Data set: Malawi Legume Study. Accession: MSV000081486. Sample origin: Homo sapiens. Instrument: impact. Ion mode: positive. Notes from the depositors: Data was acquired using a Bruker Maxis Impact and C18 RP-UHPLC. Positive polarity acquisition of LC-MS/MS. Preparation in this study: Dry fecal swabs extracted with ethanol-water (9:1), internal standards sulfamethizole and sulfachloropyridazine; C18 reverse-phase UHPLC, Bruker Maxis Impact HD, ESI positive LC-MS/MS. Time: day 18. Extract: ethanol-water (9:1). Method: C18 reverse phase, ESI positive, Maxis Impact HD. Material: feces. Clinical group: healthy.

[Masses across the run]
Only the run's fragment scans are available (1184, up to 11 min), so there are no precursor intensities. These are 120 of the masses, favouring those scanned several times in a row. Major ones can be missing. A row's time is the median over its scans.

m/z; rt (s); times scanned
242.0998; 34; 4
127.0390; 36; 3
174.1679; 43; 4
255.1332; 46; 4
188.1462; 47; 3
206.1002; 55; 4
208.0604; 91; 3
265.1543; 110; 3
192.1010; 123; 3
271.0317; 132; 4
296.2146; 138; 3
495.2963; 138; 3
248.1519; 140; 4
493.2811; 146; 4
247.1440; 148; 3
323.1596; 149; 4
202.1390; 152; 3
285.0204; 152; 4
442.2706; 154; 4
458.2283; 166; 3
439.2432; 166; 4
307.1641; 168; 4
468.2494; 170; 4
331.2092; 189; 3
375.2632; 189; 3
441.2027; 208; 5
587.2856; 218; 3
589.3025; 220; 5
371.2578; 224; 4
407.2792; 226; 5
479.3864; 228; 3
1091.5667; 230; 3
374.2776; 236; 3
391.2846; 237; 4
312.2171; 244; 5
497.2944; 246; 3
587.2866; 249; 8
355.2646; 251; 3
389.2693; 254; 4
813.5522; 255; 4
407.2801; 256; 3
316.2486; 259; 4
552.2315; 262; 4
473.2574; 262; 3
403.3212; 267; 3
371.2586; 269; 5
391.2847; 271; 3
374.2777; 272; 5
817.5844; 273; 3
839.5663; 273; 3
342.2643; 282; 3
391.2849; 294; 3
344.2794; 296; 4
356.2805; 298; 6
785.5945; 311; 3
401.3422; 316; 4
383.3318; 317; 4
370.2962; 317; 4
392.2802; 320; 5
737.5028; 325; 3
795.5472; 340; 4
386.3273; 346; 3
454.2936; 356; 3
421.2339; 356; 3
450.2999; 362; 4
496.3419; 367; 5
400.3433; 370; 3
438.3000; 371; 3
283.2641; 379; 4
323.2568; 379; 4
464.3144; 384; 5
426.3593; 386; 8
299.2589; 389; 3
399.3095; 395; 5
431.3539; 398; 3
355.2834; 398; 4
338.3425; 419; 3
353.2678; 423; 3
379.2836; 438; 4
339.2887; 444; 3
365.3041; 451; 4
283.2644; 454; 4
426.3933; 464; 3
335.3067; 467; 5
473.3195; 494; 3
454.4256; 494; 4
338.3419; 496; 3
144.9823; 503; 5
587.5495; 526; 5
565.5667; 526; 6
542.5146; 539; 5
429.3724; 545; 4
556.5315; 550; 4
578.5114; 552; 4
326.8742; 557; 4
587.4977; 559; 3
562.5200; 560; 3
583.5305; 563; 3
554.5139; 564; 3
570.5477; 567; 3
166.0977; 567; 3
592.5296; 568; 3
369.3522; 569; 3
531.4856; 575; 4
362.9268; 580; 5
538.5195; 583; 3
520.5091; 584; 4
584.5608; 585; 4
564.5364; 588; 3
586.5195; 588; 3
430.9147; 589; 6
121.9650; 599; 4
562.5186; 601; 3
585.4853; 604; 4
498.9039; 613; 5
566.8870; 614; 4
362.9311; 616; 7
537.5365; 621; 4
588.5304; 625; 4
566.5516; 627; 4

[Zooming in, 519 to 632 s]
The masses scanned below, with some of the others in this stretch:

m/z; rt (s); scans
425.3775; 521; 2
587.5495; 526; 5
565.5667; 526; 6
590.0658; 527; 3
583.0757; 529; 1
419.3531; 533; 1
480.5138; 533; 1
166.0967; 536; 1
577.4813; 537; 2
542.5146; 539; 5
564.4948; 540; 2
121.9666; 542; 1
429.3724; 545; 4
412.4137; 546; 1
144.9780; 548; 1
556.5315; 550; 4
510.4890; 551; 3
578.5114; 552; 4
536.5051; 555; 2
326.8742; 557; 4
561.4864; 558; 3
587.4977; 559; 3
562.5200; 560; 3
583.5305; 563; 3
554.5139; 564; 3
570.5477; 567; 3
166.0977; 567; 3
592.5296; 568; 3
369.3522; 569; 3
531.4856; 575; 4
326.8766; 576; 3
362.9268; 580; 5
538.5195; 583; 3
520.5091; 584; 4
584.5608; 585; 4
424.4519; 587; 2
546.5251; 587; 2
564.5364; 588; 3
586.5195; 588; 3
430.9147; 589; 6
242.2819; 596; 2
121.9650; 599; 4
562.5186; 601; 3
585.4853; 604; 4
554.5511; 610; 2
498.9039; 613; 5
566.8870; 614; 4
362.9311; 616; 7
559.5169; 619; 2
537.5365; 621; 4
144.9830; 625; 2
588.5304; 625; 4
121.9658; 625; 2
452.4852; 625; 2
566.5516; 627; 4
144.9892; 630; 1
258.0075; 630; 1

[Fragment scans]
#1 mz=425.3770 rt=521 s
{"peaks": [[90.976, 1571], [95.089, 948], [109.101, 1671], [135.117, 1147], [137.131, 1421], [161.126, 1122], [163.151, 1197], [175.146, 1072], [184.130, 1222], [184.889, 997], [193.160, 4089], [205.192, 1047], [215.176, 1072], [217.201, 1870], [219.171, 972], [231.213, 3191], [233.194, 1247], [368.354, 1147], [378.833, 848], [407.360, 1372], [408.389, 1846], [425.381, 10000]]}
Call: By mass alone: 135.117 C10H15+, 109.101 C8H13+.

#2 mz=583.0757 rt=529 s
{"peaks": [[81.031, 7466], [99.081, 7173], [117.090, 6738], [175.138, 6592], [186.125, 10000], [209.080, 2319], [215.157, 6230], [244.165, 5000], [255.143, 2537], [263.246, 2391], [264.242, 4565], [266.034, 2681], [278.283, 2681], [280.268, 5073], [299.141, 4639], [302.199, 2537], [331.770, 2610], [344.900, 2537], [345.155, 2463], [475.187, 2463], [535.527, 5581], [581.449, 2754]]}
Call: Reads as inorganic or metal-containing ion. This scan alone may not settle the call. Confidence 0.76.

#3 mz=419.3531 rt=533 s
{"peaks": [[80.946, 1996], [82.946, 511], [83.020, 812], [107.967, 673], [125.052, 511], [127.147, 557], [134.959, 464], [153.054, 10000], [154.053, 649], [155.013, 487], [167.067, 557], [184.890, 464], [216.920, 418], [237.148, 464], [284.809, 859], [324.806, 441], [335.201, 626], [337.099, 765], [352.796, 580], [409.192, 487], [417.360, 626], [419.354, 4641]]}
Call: Best ion formula, uncertain: C27H47O3+. Confidence 0.80.
Peaks: 127.147 = C9H19+ | 153.054 = C8H9O3+ | 237.148 = C14H21O3+ | 419.354 = C27H47O3+ (precursor)

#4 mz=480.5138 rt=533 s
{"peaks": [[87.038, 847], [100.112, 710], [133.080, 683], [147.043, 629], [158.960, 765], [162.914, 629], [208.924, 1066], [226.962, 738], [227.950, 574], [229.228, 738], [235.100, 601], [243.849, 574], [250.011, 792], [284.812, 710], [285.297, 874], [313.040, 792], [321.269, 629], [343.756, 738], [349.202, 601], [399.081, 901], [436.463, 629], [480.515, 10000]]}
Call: Best ion formula, uncertain: C32H66NO+. This scan alone may not settle the call.

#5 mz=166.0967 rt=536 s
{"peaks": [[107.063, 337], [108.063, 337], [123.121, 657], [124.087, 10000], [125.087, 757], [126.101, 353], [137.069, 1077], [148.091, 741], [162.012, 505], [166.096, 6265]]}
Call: Precursor loses C2H2O to 124.087. By mass alone: 124.087 C6H10N3+.

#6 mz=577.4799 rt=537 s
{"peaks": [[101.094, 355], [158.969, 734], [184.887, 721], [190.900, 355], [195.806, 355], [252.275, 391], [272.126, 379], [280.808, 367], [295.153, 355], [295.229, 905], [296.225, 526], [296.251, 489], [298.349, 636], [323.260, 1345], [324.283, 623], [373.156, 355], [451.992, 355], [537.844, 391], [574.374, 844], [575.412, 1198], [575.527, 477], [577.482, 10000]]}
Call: Best ion formula, uncertain: C34H66NaO5+. This scan alone may not settle the call.

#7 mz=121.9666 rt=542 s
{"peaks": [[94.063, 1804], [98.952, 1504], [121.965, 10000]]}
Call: Reads as inorganic or metal-containing ion. This scan alone may not settle the call. Confidence 0.71.

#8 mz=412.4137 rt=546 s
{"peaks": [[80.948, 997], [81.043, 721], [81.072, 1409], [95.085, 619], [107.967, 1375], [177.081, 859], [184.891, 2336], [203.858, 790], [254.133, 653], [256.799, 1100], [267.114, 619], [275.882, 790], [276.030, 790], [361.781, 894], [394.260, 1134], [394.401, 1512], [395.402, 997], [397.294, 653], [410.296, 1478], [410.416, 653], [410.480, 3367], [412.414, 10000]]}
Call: Best ion formula, uncertain: C26H54NO2+. This scan alone may not settle the call. Much of the strong signal is not assigned to this ion.

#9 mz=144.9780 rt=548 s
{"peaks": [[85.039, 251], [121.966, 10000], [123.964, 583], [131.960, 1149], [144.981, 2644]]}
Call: Reads as inorganic or metal-containing ion. Confidence 0.80.

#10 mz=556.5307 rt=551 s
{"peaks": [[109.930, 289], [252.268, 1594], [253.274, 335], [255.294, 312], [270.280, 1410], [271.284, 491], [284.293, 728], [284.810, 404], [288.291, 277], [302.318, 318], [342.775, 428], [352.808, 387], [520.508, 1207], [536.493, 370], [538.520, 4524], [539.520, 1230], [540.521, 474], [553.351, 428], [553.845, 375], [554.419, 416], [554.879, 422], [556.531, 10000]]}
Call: Ion C34H70NO4+, likely [M+H]+ of C34H69NO4; structure open. Confidence 0.79.
Peaks: 252.268 = C17H34N+ | 270.280 = C17H36NO+ | 288.291 = C17H38NO2+ | 520.508 = C34H66NO2+ (loss of 2 H2O) | 538.520 = C34H68NO3+ (loss of H2O) | 556.531 = C34H70NO4+ (precursor)

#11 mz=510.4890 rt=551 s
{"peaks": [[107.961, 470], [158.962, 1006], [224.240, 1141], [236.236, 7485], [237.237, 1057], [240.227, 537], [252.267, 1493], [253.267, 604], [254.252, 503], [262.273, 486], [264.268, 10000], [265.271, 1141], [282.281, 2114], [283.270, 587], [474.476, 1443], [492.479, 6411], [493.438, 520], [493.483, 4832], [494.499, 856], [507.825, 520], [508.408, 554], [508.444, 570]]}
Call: Fragments are those of a ceramide. Mass fits Cer 32:1;O2, C32H63NO3, as [M+H]+.
Peaks: 264.268 = C18H34N+ | 282.281 = C18H36NO+ | 492.479 = C32H62NO2+ (loss of H2O)

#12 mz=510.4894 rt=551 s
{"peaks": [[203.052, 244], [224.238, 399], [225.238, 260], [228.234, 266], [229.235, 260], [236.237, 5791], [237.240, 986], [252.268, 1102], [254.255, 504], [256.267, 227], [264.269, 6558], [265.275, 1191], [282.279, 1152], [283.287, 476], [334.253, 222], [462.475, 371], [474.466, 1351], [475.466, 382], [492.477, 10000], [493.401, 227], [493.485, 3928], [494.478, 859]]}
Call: Level 3: Cer 32:1;O2 | C32H63NO3 | [M+H]+.
Peaks: 236.237 = C16H30N+ | 252.268 = C17H34N+ | 264.269 = C18H34N+ | 282.279 = C18H36NO+ | 474.466 = C32H60NO+ (loss of 2 H2O) | 492.477 = C32H62NO2+ (loss of H2O)

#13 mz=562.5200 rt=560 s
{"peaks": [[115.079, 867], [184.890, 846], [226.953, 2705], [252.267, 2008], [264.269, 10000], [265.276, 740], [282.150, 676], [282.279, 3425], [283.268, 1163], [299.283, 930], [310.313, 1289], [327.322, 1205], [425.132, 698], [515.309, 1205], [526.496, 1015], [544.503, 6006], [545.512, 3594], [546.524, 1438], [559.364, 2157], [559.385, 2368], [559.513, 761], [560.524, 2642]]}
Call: Lipid: Cer 18:1;O2/18:2 (C36H67NO3, [M+H]+).
Peaks: 264.269 = C18H34N+ | 282.279 = C18H36NO+ | 526.496 = C36H64NO+ (loss of 2 H2O)

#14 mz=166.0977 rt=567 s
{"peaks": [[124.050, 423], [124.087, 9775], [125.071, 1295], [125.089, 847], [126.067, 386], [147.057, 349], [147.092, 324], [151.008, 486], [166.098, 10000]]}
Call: Ion C8H12N3O+, likely [M+H]+ of C8H11N3O; structure open. Confidence 0.98. Likely class: Organonitrogen compounds.
Peaks: 124.087 = C6H10N3+ (loss of C2H2O) | 125.071 = C6H9N2O+ (loss of C2H3N) | 166.098 = C8H12N3O+ (precursor)
Chance of each structure for C8H11N3O [M+H]+: 0.05 N-(4,6-dimethylpyrimidin-2-yl)acetamide, CC(=O)Nc1nc(C)cc(C)n1 | 0.05 N-(2,5-dimethylpyrimidin-4-yl)acetamide, CC(=O)Nc1nc(C)ncc1C (in silico) | 0.90 other

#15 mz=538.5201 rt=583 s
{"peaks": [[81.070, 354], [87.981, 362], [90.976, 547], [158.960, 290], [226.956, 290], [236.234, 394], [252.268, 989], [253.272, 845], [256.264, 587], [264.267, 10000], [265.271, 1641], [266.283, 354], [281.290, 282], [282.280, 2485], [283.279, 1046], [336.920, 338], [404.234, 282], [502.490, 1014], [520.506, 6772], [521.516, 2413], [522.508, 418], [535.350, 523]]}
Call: [M+H]+ of Cer 18:1;O2/16:0, C34H67NO3 (rule-based lipid annotation).
Peaks: 252.268 = C17H34N+ | 256.264 = C16H34NO+ | 264.267 = C18H34N+ | 282.280 = C18H36NO+

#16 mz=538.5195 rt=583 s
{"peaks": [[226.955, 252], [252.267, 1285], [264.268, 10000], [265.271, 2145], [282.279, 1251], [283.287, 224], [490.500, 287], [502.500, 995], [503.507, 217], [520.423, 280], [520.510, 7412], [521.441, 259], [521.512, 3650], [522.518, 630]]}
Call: Fragments are those of a ceramide. Mass fits Cer 18:1;O2/16:0, C34H67NO3, as [M+H]+.
Peaks: 264.268 = C18H34N+ | 282.279 = C18H36NO+ | 502.500 = C34H64NO+ (loss of 2 H2O) | 520.510 = C34H66NO2+ (loss of H2O)

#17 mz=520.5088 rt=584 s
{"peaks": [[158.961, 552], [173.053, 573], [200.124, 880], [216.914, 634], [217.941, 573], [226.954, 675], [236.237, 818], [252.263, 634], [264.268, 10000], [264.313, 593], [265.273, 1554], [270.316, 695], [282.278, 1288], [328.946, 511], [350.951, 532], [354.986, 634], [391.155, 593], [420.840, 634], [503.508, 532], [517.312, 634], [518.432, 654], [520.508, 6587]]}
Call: Comes out with scan 15, and the two masses fit one molecule, C34H67NO3, as [M+H]+ there and [M+H-H2O]+ here. So this ion is probably C34H66NO2+.
Peaks: 236.237 = C16H30N+ | 264.268 = C18H34N+ | 270.316 = C18H40N+ | 520.508 = C34H66NO2+ (precursor)

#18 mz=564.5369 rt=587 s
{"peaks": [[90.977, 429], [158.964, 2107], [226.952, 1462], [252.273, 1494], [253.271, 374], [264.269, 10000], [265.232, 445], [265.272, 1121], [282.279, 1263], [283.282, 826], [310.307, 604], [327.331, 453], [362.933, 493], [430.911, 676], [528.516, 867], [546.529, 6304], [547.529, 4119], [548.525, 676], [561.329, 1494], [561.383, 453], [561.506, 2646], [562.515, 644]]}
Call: Fragments are those of a ceramide. Mass fits Cer 18:1;O2/18:1, C36H69NO3, as [M+H]+.
Peaks: 264.269 = C18H34N+ | 282.279 = C18H36NO+ | 528.516 = C36H66NO+ (loss of 2 H2O)

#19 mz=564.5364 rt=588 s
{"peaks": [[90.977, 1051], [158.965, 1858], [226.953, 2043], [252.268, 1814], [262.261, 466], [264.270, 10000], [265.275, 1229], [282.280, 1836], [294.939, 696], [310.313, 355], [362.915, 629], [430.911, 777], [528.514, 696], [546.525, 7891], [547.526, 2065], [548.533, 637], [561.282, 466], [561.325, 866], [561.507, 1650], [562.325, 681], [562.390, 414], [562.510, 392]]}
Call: ceramide; Cer 18:1;O2/18:1; C36H69NO3; [M+H]+.
Peaks: 252.268 = C17H34N+ | 264.270 = C18H34N+ | 282.280 = C18H36NO+ | 528.514 = C36H66NO+ (loss of 2 H2O) | 546.525 = C36H68NO2+ (loss of H2O)

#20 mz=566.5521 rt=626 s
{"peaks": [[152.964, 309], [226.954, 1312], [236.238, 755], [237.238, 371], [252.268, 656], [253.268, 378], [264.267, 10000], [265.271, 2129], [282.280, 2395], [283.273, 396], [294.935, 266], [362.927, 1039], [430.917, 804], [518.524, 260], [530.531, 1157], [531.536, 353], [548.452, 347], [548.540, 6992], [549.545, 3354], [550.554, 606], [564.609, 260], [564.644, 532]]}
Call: Fragments are those of a ceramide. Mass fits Cer 18:1;O2/18:0, C36H71NO3, as [M+H]+.
Peaks: 236.238 = C16H30N+ | 252.268 = C17H34N+ | 264.267 = C18H34N+ | 282.280 = C18H36NO+ | 530.531 = C36H68NO+ (loss of 2 H2O) | 548.540 = C36H70NO2+ (loss of H2O)

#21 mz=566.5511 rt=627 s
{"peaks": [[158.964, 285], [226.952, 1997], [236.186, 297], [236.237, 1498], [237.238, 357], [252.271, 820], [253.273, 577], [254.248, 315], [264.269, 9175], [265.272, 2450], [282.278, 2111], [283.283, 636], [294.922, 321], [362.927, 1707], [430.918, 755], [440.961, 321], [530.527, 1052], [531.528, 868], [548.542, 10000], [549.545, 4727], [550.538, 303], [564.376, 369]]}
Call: [M+H]+ of Cer 18:1;O2/18:0, C36H71NO3 (rule-based lipid annotation).
Peaks: 236.237 = C16H30N+ | 264.269 = C18H34N+ | 282.278 = C18H36NO+ | 530.527 = C36H68NO+ (loss of 2 H2O) | 548.542 = C36H70NO2+ (loss of H2O)

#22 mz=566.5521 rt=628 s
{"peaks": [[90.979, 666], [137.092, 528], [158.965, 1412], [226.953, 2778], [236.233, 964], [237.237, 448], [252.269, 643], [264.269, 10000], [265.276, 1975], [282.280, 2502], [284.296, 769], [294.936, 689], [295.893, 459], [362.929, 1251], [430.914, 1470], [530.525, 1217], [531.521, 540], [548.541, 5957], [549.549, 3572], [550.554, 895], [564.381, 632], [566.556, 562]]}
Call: Fragments are those of a ceramide. Mass fits Cer 18:1;O2/18:0, C36H71NO3, as [M+H]+.
Peaks: 252.269 = C17H34N+ | 264.269 = C18H34N+ | 282.280 = C18H36NO+ | 284.296 = C18H38NO+ | 548.541 = C36H70NO2+ (loss of H2O) | 566.556 = C36H72NO3+ (precursor)

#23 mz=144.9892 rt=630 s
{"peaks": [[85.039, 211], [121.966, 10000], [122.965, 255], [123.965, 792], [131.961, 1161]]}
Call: Reads as inorganic or metal-containing ion. Confidence 0.80.

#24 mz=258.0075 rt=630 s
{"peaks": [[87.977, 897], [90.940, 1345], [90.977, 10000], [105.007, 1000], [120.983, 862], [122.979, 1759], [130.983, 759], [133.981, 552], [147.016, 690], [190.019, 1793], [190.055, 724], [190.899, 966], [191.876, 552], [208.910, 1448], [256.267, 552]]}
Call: Reads as inorganic or metal-containing ion. This scan alone may not settle the call. Confidence 0.74.

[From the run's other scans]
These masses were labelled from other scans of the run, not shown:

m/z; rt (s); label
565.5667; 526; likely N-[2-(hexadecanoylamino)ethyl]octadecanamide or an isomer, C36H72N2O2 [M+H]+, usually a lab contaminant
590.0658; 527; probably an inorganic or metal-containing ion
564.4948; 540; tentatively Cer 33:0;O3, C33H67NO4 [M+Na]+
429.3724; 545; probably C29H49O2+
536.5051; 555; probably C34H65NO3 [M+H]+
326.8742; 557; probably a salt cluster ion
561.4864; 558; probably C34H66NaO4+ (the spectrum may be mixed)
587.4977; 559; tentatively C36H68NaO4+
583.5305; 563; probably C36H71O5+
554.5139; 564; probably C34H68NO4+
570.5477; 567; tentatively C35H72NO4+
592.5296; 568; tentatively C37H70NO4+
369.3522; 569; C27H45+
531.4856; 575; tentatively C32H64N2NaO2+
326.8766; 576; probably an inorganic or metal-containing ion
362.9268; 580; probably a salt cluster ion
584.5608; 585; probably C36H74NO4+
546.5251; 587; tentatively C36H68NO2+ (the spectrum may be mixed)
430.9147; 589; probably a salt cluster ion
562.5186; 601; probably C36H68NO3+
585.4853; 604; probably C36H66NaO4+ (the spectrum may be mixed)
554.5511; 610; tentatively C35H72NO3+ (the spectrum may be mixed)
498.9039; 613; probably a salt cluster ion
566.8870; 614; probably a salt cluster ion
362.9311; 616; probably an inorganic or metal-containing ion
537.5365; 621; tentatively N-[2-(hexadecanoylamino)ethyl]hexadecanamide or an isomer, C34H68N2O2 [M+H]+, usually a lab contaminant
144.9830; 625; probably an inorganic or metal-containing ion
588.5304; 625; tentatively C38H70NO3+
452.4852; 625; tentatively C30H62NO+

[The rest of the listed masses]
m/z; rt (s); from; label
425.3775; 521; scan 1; unassigned
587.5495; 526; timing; probably [M+Na]+ of the molecule that gives 565.5667 (likely N-[2-(hexadecanoylamino)ethyl]octadecanamide or an isomer), usually a lab contaminant
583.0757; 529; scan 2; probably an inorganic or metal-containing ion
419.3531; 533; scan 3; tentatively C27H47O3+
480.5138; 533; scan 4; tentatively C32H66NO+
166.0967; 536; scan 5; unassigned
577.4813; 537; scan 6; tentatively C34H66NaO5+
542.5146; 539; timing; probably [M+H]+ of the molecule that gives 564.4948 (tentatively Cer 33:0;O3)
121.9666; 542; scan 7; probably an inorganic or metal-containing ion
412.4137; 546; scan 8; tentatively C26H54NO2+ (the spectrum may be mixed)
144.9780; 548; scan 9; probably an inorganic or metal-containing ion
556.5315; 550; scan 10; probably C34H69NO4 [M+H]+
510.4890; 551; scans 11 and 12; Cer 32:1;O2, C32H63NO3 [M+H]+
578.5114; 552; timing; probably [M+Na]+ of the molecule that gives 556.5315 (C34H69NO4)
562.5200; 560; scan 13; Cer 18:1;O2/18:2, C36H67NO3 [M+H]+
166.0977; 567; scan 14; probably C8H11N3O [M+H]+
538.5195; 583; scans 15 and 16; Cer 18:1;O2/16:0, C34H67NO3 [M+H]+
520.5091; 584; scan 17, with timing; probably [M+H-H2O]+ of the molecule that gives 538.5195 (Cer 18:1;O2/16:0)
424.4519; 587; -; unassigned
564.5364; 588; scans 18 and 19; Cer 18:1;O2/18:1, C36H69NO3 [M+H]+
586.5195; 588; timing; probably [M+Na]+ of the molecule that gives 564.5364 (Cer 18:1;O2/18:1)
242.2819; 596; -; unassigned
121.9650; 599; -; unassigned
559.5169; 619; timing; probably [M+Na]+ of the molecule that gives 537.5365 (tentatively N-[2-(hexadecanoylamino)ethyl]hexadecanamide or an isomer), usually a lab contaminant
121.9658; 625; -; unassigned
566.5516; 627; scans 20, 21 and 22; Cer 18:1;O2/18:0, C36H71NO3 [M+H]+
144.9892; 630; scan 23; probably an inorganic or metal-containing ion
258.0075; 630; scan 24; probably an inorganic or metal-containing ion

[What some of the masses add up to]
- At 526 s, 2 masses probably come from one molecule, likely N-[2-(hexadecanoylamino)ethyl]octadecanamide or an isomer (C36H72N2O2), usually a lab contaminant: 565.5667 [M+H]+ and 587.5495 [M+Na]+.
- At 540 s, 2 masses probably come from one molecule, tentatively Cer 33:0;O3 (C33H67NO4): 564.4948 [M+Na]+ and 542.5146 [M+H]+.
- At 550 s, 2 masses probably come from one molecule, C34H69NO4: 556.5315 [M+H]+ and 578.5114 [M+Na]+.
- At 583 s, 2 masses probably come from one molecule, Cer 18:1;O2/16:0 (C34H67NO3): 538.5195 [M+H]+ and 520.5091 [M+H-H2O]+.
- At 588 s, 2 masses probably come from one molecule, Cer 18:1;O2/18:1 (C36H69NO3): 564.5364 [M+H]+ and 586.5195 [M+Na]+.
- At 621 s, 2 masses probably come from one molecule, tentatively N-[2-(hexadecanoylamino)ethyl]hexadecanamide or an isomer (C34H68N2O2), usually a lab contaminant: 537.5365 [M+H]+ and 559.5169 [M+Na]+.